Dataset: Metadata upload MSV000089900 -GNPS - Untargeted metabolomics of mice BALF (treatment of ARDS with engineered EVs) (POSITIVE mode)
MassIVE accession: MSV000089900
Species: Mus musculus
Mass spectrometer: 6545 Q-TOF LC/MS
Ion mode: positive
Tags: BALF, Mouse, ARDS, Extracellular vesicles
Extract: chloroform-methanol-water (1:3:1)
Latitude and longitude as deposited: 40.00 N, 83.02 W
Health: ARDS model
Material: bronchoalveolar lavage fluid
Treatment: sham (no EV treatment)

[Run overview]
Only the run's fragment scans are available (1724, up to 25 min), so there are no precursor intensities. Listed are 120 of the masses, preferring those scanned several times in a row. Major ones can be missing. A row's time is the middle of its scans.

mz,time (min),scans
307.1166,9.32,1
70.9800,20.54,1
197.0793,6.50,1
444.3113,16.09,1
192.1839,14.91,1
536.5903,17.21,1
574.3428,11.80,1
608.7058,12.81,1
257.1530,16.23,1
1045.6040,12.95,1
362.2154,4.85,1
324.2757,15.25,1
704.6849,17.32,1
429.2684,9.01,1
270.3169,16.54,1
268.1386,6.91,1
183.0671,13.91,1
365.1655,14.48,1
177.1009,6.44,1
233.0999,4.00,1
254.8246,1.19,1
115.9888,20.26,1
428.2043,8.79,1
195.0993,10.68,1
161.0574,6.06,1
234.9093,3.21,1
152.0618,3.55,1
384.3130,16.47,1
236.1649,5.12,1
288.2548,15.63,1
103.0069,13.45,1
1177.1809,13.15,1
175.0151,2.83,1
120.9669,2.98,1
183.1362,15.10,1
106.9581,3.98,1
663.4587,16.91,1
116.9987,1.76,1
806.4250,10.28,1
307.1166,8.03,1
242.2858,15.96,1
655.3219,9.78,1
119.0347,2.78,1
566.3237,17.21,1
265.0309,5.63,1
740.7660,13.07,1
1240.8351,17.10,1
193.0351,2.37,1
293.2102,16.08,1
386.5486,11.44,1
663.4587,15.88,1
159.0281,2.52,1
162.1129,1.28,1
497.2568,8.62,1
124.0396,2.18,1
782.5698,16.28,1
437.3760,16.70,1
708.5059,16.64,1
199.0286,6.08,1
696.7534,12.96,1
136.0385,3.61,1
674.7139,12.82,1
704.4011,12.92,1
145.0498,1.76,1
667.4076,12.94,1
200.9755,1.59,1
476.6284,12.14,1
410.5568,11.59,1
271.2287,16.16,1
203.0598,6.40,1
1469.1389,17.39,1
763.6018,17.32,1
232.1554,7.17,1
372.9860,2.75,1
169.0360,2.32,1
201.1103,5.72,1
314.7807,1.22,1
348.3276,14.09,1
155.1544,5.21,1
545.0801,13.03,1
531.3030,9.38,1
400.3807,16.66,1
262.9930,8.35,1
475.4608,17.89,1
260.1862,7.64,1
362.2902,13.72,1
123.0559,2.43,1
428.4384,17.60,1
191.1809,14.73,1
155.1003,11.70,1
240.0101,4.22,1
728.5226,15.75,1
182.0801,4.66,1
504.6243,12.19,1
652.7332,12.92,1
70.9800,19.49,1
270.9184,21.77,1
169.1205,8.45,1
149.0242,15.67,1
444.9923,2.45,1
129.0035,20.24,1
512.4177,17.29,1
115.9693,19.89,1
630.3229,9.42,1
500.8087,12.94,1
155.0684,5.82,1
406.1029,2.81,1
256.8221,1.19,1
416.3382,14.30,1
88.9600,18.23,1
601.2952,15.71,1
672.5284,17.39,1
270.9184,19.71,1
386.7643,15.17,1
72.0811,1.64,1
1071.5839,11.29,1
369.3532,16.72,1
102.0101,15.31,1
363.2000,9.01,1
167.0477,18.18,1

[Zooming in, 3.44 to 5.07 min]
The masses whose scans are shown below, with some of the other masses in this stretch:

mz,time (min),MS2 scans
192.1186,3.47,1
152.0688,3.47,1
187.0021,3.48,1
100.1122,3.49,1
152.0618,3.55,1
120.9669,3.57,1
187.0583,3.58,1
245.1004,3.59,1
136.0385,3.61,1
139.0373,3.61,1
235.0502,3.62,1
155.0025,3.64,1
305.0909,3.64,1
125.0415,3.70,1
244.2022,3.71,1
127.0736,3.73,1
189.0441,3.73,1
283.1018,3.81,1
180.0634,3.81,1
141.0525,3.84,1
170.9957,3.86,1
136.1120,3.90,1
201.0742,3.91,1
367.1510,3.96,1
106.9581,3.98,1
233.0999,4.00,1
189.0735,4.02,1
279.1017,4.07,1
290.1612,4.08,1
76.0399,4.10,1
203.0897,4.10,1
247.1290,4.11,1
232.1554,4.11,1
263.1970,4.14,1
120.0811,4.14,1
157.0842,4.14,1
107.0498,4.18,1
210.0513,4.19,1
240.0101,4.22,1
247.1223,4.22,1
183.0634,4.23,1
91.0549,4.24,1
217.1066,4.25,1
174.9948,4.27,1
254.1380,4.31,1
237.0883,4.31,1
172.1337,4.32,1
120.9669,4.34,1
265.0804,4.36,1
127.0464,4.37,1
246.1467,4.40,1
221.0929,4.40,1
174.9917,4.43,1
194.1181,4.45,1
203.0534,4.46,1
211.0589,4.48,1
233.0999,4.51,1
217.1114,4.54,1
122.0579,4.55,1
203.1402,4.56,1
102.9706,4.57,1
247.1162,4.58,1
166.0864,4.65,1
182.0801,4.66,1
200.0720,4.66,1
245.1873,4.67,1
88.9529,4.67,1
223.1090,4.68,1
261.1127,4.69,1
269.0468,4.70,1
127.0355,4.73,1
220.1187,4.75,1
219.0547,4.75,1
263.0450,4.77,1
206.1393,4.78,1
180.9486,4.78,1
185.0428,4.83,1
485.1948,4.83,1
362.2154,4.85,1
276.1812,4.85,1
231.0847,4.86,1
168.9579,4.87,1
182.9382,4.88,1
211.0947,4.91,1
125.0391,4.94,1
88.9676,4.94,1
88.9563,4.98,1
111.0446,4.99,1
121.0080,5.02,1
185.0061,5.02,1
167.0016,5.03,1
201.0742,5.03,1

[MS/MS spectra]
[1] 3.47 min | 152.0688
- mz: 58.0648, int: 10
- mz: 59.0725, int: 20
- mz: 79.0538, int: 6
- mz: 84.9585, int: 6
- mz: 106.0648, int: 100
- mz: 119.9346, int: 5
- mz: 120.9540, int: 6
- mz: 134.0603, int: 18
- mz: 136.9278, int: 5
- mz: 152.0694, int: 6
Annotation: No confident match or formula.

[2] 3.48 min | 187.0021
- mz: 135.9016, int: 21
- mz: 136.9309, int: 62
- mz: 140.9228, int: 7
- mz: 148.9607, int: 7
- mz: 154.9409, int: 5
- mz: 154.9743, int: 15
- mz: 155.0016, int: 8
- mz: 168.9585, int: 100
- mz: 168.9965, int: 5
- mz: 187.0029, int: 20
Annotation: Likely inorganic or metal-containing ion. Confidence 0.80.

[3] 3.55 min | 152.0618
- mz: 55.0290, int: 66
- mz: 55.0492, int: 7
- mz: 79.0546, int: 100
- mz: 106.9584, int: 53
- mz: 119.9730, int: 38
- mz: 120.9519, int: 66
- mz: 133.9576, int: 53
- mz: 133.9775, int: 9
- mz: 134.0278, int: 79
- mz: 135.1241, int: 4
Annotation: Not annotated.

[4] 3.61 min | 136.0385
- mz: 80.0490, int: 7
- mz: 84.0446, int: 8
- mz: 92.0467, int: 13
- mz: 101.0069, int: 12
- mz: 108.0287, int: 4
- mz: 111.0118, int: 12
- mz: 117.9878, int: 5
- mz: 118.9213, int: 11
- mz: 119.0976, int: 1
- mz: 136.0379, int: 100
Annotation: Not annotated.

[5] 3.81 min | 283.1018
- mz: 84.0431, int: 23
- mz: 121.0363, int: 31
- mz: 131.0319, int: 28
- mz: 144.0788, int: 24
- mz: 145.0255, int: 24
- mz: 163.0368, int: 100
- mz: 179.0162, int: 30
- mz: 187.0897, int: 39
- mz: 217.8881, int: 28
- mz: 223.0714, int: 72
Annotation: No annotation.

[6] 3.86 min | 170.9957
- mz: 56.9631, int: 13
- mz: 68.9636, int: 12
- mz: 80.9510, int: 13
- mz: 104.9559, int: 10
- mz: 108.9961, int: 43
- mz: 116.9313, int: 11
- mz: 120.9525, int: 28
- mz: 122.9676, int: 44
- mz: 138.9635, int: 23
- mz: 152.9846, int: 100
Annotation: Likely inorganic or metal-containing ion. Confidence 0.80.

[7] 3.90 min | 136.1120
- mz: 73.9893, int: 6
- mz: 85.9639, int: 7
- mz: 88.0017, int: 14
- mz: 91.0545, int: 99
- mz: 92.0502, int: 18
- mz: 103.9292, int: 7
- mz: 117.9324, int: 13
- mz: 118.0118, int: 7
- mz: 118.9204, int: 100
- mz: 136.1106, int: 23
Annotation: Losses from the precursor: C2H7N to 91.0545.

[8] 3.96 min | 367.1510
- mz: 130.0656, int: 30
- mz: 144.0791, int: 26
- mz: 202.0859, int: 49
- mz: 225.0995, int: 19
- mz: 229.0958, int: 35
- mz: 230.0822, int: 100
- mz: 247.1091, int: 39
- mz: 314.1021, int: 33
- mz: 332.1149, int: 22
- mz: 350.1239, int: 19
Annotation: Tentatively Tryptophan 2-C-mannoside, NC(Cc1c(C2OC(CO)C(O)C(O)C2O)[nH]c2ccccc12)C(=O)O (C17H22N2O7, [M+H]+). Confidence 0.57.
Annotated peaks:
130.0656 C9H8N+
202.0859 C12H12NO2+ loss of C5H11NO5
225.0995 C11H15NO4+•
229.0958 C10H15NO5+•
230.0822 C13H12NO3+ loss of C4H11NO4
247.1091 C13H15N2O3+ loss of C4H8O4
314.1021 C17H16NO5+ loss of 2 H2O + NH3
332.1149 C17H18NO6+ loss of H2O + NH3
350.1239 C17H20NO7+ loss of NH3
Ranked candidates for C17H22N2O7 [M+H]+:
Tryptophan 2-C-mannoside, NC(Cc1c(C2OC(CO)C(O)C(O)C2O)[nH]c2ccccc12)C(=O)O (57%)
O=C(O)C1Cc2c([nH]c3ccccc23)C(C(O)C(O)C(O)C(O)CO)N1 (14%)
1-beta-D-Glucopyranosyl-L-tryptophan, NC(Cc1cn(C2OC(CO)C(O)C(O)C2O)c2ccccc12)C(=O)O (4%)
other (25%)

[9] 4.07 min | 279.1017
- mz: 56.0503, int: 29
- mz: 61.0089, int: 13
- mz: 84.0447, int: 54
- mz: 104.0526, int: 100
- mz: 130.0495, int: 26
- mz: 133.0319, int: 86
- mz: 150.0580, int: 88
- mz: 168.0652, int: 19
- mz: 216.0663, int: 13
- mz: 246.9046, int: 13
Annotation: [M+H]+ of C10H18N2O5S. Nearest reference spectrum gamma-Glutamylmethionine, CSCCC(NC(=O)CCC(N)C(=O)O)C(=O)O; the fit is partial, so an isomer is as likely.
Annotated peaks:
56.0503 C3H6N+
84.0447 C4H6NO+ loss of C6H13NO4S
104.0526 C4H10NS+ loss of C6H9NO5
130.0495 C5H8NO3+ loss of C5H11NO2S
133.0319 C5H9O2S+ loss of C5H10N2O3
150.0580 C5H12NO2S+ loss of C5H7NO3
168.0652 C8H10NO3+

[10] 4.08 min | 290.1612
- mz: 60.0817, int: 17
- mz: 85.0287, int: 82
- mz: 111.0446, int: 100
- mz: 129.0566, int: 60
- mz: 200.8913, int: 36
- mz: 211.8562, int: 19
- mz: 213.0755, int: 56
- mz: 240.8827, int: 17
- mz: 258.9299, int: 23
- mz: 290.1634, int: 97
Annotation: Fragments are those of a acylcarnitine. Mass fits CAR 6:1;O2, C13H23NO6, as [M+H]+.
Annotated peaks:
60.0817 C3H10N+
85.0287 C4H5O2+
111.0446 C6H7O2+ loss of C7H17NO4
129.0566 C9H7N+•
213.0755 C10H13O5+
290.1634 precursor

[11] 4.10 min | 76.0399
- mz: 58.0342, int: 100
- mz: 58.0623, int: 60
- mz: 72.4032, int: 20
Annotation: Best ion formula, uncertain: C2H6NO2+. Possibly formed in the source. Some main peaks are unassigned, so the spectrum may be mixed.

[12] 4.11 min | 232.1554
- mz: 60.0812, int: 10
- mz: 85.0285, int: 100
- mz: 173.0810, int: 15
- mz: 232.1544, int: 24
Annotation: C11H22NO4, seen as [M]+: CAR 4:0.
Annotated peaks:
60.0812 C3H10N+ loss of C8H12O4
85.0285 C4H5O2+ loss of C7H17NO2
173.0810 C8H13O4+ loss of C3H9N
232.1544 precursor

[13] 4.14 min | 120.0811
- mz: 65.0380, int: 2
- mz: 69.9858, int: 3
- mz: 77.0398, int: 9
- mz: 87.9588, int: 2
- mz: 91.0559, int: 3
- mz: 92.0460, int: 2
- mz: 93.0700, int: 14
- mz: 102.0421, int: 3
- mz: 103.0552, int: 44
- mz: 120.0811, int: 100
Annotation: Best ion formula, uncertain: C8H10N+. Possibly formed in the source. Confidence 0.78.
Annotated peaks:
65.0380 C5H5+ loss of C3H5N
93.0700 C7H9+ loss of HCN
103.0552 C8H7+ loss of NH3
120.0811 precursor

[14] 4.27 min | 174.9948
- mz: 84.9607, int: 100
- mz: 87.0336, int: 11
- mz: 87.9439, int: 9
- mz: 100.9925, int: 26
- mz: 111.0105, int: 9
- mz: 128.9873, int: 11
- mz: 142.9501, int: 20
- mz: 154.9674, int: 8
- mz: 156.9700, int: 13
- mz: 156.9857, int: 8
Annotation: Likely inorganic or metal-containing ion. Confidence 0.65.

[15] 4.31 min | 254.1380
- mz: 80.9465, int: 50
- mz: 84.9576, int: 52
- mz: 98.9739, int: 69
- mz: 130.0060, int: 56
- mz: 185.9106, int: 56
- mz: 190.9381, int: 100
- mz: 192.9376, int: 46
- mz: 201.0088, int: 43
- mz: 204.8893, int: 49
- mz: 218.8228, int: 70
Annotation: Best ion formula, uncertain: C11H21NNaO4+. Another ion of the same compound would help confirm this. Some main peaks are unassigned, so the spectrum may be mixed.

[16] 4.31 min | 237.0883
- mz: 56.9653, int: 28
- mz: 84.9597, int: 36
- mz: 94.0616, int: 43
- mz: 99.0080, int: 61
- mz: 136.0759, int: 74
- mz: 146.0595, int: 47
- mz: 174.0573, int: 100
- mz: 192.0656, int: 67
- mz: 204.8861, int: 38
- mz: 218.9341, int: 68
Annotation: Ion formula C11H13N2O4+; adduct and structure open. Some main peaks are unassigned, so the spectrum may be mixed.

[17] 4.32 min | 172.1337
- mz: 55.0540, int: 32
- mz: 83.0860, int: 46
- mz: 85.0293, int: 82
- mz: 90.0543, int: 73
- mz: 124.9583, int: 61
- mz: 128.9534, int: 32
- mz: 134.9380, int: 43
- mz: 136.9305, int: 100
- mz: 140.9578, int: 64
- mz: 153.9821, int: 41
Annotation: Likely formula C9H17NO2 ([M+H]+, ion C9H18NO2+). Some main peaks are unassigned, so the spectrum may be mixed.

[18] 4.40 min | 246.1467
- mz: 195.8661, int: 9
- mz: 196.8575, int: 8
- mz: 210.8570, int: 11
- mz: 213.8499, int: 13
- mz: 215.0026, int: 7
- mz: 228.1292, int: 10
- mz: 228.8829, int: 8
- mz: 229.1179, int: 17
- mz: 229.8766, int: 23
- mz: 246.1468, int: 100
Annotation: Best ion formula, uncertain: C10H20N3O4+. A better scan would help confirm this.

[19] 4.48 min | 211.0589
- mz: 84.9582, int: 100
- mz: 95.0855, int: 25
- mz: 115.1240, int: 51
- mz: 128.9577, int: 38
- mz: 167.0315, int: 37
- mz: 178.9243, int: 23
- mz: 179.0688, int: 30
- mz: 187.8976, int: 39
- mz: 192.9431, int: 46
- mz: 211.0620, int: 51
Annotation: Unknown.

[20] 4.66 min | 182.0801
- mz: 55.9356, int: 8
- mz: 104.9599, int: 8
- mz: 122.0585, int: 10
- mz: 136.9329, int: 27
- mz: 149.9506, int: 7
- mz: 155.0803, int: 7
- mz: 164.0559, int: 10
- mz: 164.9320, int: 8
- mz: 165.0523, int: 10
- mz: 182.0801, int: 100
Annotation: Losses from the precursor: NH3 to 165.0523, C2H4O2 to 122.0585.

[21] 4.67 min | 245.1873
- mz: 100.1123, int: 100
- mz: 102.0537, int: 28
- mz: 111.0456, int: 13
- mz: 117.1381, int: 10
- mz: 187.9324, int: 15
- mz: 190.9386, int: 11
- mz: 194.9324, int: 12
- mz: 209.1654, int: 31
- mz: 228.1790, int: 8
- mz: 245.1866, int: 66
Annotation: Likely formula C12H24N2O3 ([M+H]+, ion C12H25N2O3+). Confidence 0.71.
Annotated peaks:
100.1123 C6H14N+ loss of C6H11NO3
117.1381 C6H17N2+ loss of C6H8O3
209.1654 C12H21N2O+ loss of 2 H2O
245.1866 precursor

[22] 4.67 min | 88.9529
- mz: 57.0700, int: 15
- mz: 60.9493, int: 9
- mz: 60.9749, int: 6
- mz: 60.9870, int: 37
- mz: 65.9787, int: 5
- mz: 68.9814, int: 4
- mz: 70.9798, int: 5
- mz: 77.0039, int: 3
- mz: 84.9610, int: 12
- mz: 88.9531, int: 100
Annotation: Likely inorganic or metal-containing ion. Confidence 0.80.

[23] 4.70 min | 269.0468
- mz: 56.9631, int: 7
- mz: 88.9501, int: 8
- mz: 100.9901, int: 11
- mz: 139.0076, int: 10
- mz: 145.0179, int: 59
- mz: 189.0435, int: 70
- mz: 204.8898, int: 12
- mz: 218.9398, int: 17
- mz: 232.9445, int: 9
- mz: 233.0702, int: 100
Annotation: Likely metal adduct ion. Confidence 0.69.

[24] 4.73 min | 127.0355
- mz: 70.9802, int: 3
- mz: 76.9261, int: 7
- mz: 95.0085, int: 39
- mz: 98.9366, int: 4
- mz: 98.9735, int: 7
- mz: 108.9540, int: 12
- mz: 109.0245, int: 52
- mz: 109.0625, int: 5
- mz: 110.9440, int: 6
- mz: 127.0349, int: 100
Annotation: Probably not a sample metabolite as such: magnesium adduct ion, MgC3H7N2O2+. A better scan would help confirm this. Confidence 0.68.

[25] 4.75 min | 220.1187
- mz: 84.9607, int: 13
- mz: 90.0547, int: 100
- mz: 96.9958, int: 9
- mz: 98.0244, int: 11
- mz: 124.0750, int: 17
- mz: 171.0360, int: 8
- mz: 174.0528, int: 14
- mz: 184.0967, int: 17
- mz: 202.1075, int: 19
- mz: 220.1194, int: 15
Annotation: Level 3: C9H17NO5 | [M+H]+ | pantothenic acid or isomer | C(C)(C)(CO)C(O)C(=O)NCCC(=O)O.
Annotated peaks:
90.0547 C3H8NO2+ loss of C6H10O3
98.0244 C4H4NO2+
124.0750 C7H10NO+
184.0967 C9H14NO3+ loss of 2 H2O
202.1075 C9H16NO4+ loss of H2O
220.1194 precursor

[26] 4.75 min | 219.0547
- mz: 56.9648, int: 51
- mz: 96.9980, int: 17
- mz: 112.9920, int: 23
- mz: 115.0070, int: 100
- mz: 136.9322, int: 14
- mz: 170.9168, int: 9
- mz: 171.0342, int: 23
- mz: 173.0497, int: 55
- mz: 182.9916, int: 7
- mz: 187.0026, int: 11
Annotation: Probably not a sample metabolite as such: calcium adduct ion, CaC7H15O5+. Confidence 0.86.

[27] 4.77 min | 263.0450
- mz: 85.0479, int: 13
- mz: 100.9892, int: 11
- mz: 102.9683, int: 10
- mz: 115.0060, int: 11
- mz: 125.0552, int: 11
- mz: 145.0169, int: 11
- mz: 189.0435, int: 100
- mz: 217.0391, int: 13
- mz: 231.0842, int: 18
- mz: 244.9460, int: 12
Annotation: Losses from the precursor: CH2O2 to 217.0391, C2H2O3 to 189.0435.

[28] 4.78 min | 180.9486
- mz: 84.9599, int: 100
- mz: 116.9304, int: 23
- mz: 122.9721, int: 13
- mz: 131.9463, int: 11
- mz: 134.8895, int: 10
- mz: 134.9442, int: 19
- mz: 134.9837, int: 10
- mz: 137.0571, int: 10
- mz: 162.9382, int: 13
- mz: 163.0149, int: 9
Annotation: Likely inorganic or metal-containing ion. Confidence 0.80.

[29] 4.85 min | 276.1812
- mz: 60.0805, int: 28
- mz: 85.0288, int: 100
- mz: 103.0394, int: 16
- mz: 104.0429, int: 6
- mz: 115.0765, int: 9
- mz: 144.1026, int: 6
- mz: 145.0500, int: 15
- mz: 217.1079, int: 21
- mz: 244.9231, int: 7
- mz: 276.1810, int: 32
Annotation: [M+H]+ of CAR 6:0;O, C13H25NO5 (rule-based lipid annotation).
Annotated peaks:
60.0805 C3H10N+
85.0288 C4H5O2+ loss of C9H21NO3
103.0394 C4H7O3+ loss of C9H19NO2
115.0765 C6H11O2+ loss of C7H15NO3
144.1026 C7H14NO2+ loss of C6H12O3
145.0500 C6H9O4+ loss of C7H17NO
217.1079 C10H17O5+ loss of C3H9N
276.1810 precursor

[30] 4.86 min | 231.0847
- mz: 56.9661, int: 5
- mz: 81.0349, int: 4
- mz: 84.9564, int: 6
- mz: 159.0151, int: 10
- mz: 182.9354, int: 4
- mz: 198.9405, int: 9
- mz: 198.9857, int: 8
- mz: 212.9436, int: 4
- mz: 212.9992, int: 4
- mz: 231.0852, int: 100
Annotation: Best ion formula, uncertain: C8H16NaO6+. The call may need more than this one scan.

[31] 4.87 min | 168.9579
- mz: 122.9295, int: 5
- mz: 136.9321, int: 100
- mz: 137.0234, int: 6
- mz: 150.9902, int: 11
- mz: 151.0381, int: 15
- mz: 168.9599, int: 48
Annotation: Likely inorganic or metal-containing ion. Confidence 0.80.

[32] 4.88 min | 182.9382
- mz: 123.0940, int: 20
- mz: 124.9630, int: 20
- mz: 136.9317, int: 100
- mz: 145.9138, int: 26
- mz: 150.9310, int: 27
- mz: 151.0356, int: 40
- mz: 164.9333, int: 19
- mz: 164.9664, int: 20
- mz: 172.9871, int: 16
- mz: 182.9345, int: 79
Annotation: Losses from the precursor: CH2O2 to 136.9317.

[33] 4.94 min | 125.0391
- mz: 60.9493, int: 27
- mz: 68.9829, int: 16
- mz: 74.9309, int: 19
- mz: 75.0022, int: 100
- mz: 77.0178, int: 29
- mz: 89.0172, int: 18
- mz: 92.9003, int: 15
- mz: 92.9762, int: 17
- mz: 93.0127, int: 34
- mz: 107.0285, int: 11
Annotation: Probably not a sample metabolite as such: aluminium adduct ion, AlC2H10O4+. Confidence 0.68.

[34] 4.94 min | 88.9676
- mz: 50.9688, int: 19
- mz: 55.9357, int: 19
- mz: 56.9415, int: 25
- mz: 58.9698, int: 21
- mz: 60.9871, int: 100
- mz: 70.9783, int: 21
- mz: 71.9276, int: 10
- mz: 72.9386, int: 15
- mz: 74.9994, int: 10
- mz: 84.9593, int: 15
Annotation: Likely inorganic or metal-containing ion. Confidence 0.80.

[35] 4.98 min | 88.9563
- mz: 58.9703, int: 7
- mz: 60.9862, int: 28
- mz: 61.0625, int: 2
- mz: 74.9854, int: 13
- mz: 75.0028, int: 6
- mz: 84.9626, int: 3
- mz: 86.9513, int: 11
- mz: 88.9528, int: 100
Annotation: Likely inorganic or metal-containing ion. Confidence 0.65.

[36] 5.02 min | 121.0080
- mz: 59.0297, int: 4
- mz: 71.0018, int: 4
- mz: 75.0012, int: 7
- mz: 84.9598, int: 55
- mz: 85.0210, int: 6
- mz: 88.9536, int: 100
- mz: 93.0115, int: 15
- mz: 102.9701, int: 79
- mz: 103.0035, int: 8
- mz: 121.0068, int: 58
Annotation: Likely inorganic or metal-containing ion. Confidence 0.80.

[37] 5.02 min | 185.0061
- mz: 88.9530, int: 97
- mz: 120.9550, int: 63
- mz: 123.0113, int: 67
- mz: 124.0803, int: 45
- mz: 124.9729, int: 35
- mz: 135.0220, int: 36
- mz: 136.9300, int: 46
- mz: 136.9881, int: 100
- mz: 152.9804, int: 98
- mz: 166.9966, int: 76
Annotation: Likely inorganic or metal-containing ion. Confidence 0.65.

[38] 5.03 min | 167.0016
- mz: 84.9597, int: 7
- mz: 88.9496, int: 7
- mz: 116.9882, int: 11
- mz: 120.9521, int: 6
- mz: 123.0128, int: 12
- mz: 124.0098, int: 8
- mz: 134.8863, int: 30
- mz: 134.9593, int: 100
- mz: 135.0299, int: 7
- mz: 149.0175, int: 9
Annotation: Likely inorganic or metal-containing ion. Confidence 0.65.

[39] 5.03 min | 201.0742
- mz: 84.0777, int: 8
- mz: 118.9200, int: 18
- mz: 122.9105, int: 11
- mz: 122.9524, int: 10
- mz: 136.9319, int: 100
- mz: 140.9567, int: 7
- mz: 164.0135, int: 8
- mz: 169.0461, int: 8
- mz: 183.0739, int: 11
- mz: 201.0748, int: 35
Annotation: Likely inorganic or metal-containing ion. A better scan would help confirm this. Confidence 0.78.

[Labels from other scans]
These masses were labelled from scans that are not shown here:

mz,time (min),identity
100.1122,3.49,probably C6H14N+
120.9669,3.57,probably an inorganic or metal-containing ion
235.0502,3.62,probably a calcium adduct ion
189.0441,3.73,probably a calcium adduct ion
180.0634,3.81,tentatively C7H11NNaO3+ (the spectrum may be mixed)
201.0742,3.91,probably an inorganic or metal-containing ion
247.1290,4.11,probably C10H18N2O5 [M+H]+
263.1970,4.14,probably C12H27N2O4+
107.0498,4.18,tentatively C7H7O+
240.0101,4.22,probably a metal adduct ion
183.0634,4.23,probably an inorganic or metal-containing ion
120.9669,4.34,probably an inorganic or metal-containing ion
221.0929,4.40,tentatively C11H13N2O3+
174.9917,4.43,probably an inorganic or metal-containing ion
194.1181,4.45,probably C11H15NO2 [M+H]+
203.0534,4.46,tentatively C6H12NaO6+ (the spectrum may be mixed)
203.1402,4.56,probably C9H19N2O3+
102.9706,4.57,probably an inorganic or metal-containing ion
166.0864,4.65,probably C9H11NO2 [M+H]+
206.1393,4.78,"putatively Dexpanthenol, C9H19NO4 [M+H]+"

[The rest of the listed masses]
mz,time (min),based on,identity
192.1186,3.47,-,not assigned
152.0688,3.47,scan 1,not assigned
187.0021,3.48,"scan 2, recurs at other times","probably an inorganic or metal-containing ion (perhaps background, or a peak's tail)"
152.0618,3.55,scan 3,not assigned
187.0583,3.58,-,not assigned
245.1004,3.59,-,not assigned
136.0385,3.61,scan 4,not assigned
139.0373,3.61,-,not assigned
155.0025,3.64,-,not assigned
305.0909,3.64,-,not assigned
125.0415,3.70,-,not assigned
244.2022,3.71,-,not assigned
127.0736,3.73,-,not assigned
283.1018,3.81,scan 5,not assigned
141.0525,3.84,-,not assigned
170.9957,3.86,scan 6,probably an inorganic or metal-containing ion
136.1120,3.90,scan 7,not assigned
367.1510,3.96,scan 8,"tentatively Tryptophan 2-C-mannoside, C17H22N2O7 [M+H]+"
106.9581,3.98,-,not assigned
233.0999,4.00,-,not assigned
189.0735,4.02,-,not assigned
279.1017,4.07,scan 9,"tentatively gamma-Glutamylmethionine or an isomer, C10H18N2O5S [M+H]+"
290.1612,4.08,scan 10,"CAR 6:1;O2, C13H23NO6 [M+H]+"
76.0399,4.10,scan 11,tentatively C2H6NO2+ (the spectrum may be mixed)
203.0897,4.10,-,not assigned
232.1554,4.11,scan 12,"putatively CAR 4:0, C11H22NO4 [M]+"
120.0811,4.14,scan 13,tentatively C8H10N+
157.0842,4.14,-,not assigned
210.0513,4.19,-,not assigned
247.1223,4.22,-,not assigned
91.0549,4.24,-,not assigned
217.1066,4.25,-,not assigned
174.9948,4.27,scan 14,probably an inorganic or metal-containing ion
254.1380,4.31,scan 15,tentatively C11H21NNaO4+ (the spectrum may be mixed)
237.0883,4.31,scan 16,probably C11H13N2O4+ (the spectrum may be mixed)
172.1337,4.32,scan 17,probably C9H17NO2 [M+H]+ (the spectrum may be mixed)
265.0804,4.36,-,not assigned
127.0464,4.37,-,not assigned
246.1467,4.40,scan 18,tentatively C10H20N3O4+
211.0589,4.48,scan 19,not assigned
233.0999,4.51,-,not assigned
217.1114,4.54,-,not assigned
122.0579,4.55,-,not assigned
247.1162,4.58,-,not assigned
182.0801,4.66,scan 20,not assigned
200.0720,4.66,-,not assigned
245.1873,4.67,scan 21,probably C12H24N2O3 [M+H]+
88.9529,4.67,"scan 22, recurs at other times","probably an inorganic or metal-containing ion (perhaps background, or a peak's tail)"
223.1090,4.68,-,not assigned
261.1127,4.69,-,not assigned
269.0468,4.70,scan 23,probably a metal adduct ion
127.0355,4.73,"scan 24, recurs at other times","probably a magnesium adduct ion (perhaps background, or a peak's tail)"
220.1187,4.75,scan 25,"tentatively pantothenic acid or an isomer, C9H17NO5 [M+H]+"
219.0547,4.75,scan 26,probably a calcium adduct ion
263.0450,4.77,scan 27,not assigned
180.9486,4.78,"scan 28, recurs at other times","probably an inorganic or metal-containing ion (perhaps background, or a peak's tail)"
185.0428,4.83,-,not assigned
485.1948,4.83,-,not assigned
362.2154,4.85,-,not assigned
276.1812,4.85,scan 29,"CAR 6:0;O, C13H25NO5 [M+H]+"
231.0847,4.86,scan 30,tentatively C8H16NaO6+
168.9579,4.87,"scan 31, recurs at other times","probably an inorganic or metal-containing ion (perhaps background, or a peak's tail)"
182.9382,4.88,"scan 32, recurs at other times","not assigned (perhaps background, or a peak's tail)"
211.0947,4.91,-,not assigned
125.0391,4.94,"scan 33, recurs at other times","probably an aluminium adduct ion (perhaps background, or a peak's tail)"
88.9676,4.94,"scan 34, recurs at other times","probably an inorganic or metal-containing ion (perhaps background, or a peak's tail)"
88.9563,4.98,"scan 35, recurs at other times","probably an inorganic or metal-containing ion (perhaps background, or a peak's tail)"
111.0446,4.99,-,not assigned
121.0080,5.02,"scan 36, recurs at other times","probably an inorganic or metal-containing ion (perhaps background, or a peak's tail)"
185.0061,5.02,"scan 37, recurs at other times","probably an inorganic or metal-containing ion (perhaps background, or a peak's tail)"
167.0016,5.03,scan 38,probably an inorganic or metal-containing ion
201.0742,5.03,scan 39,probably an inorganic or metal-containing ion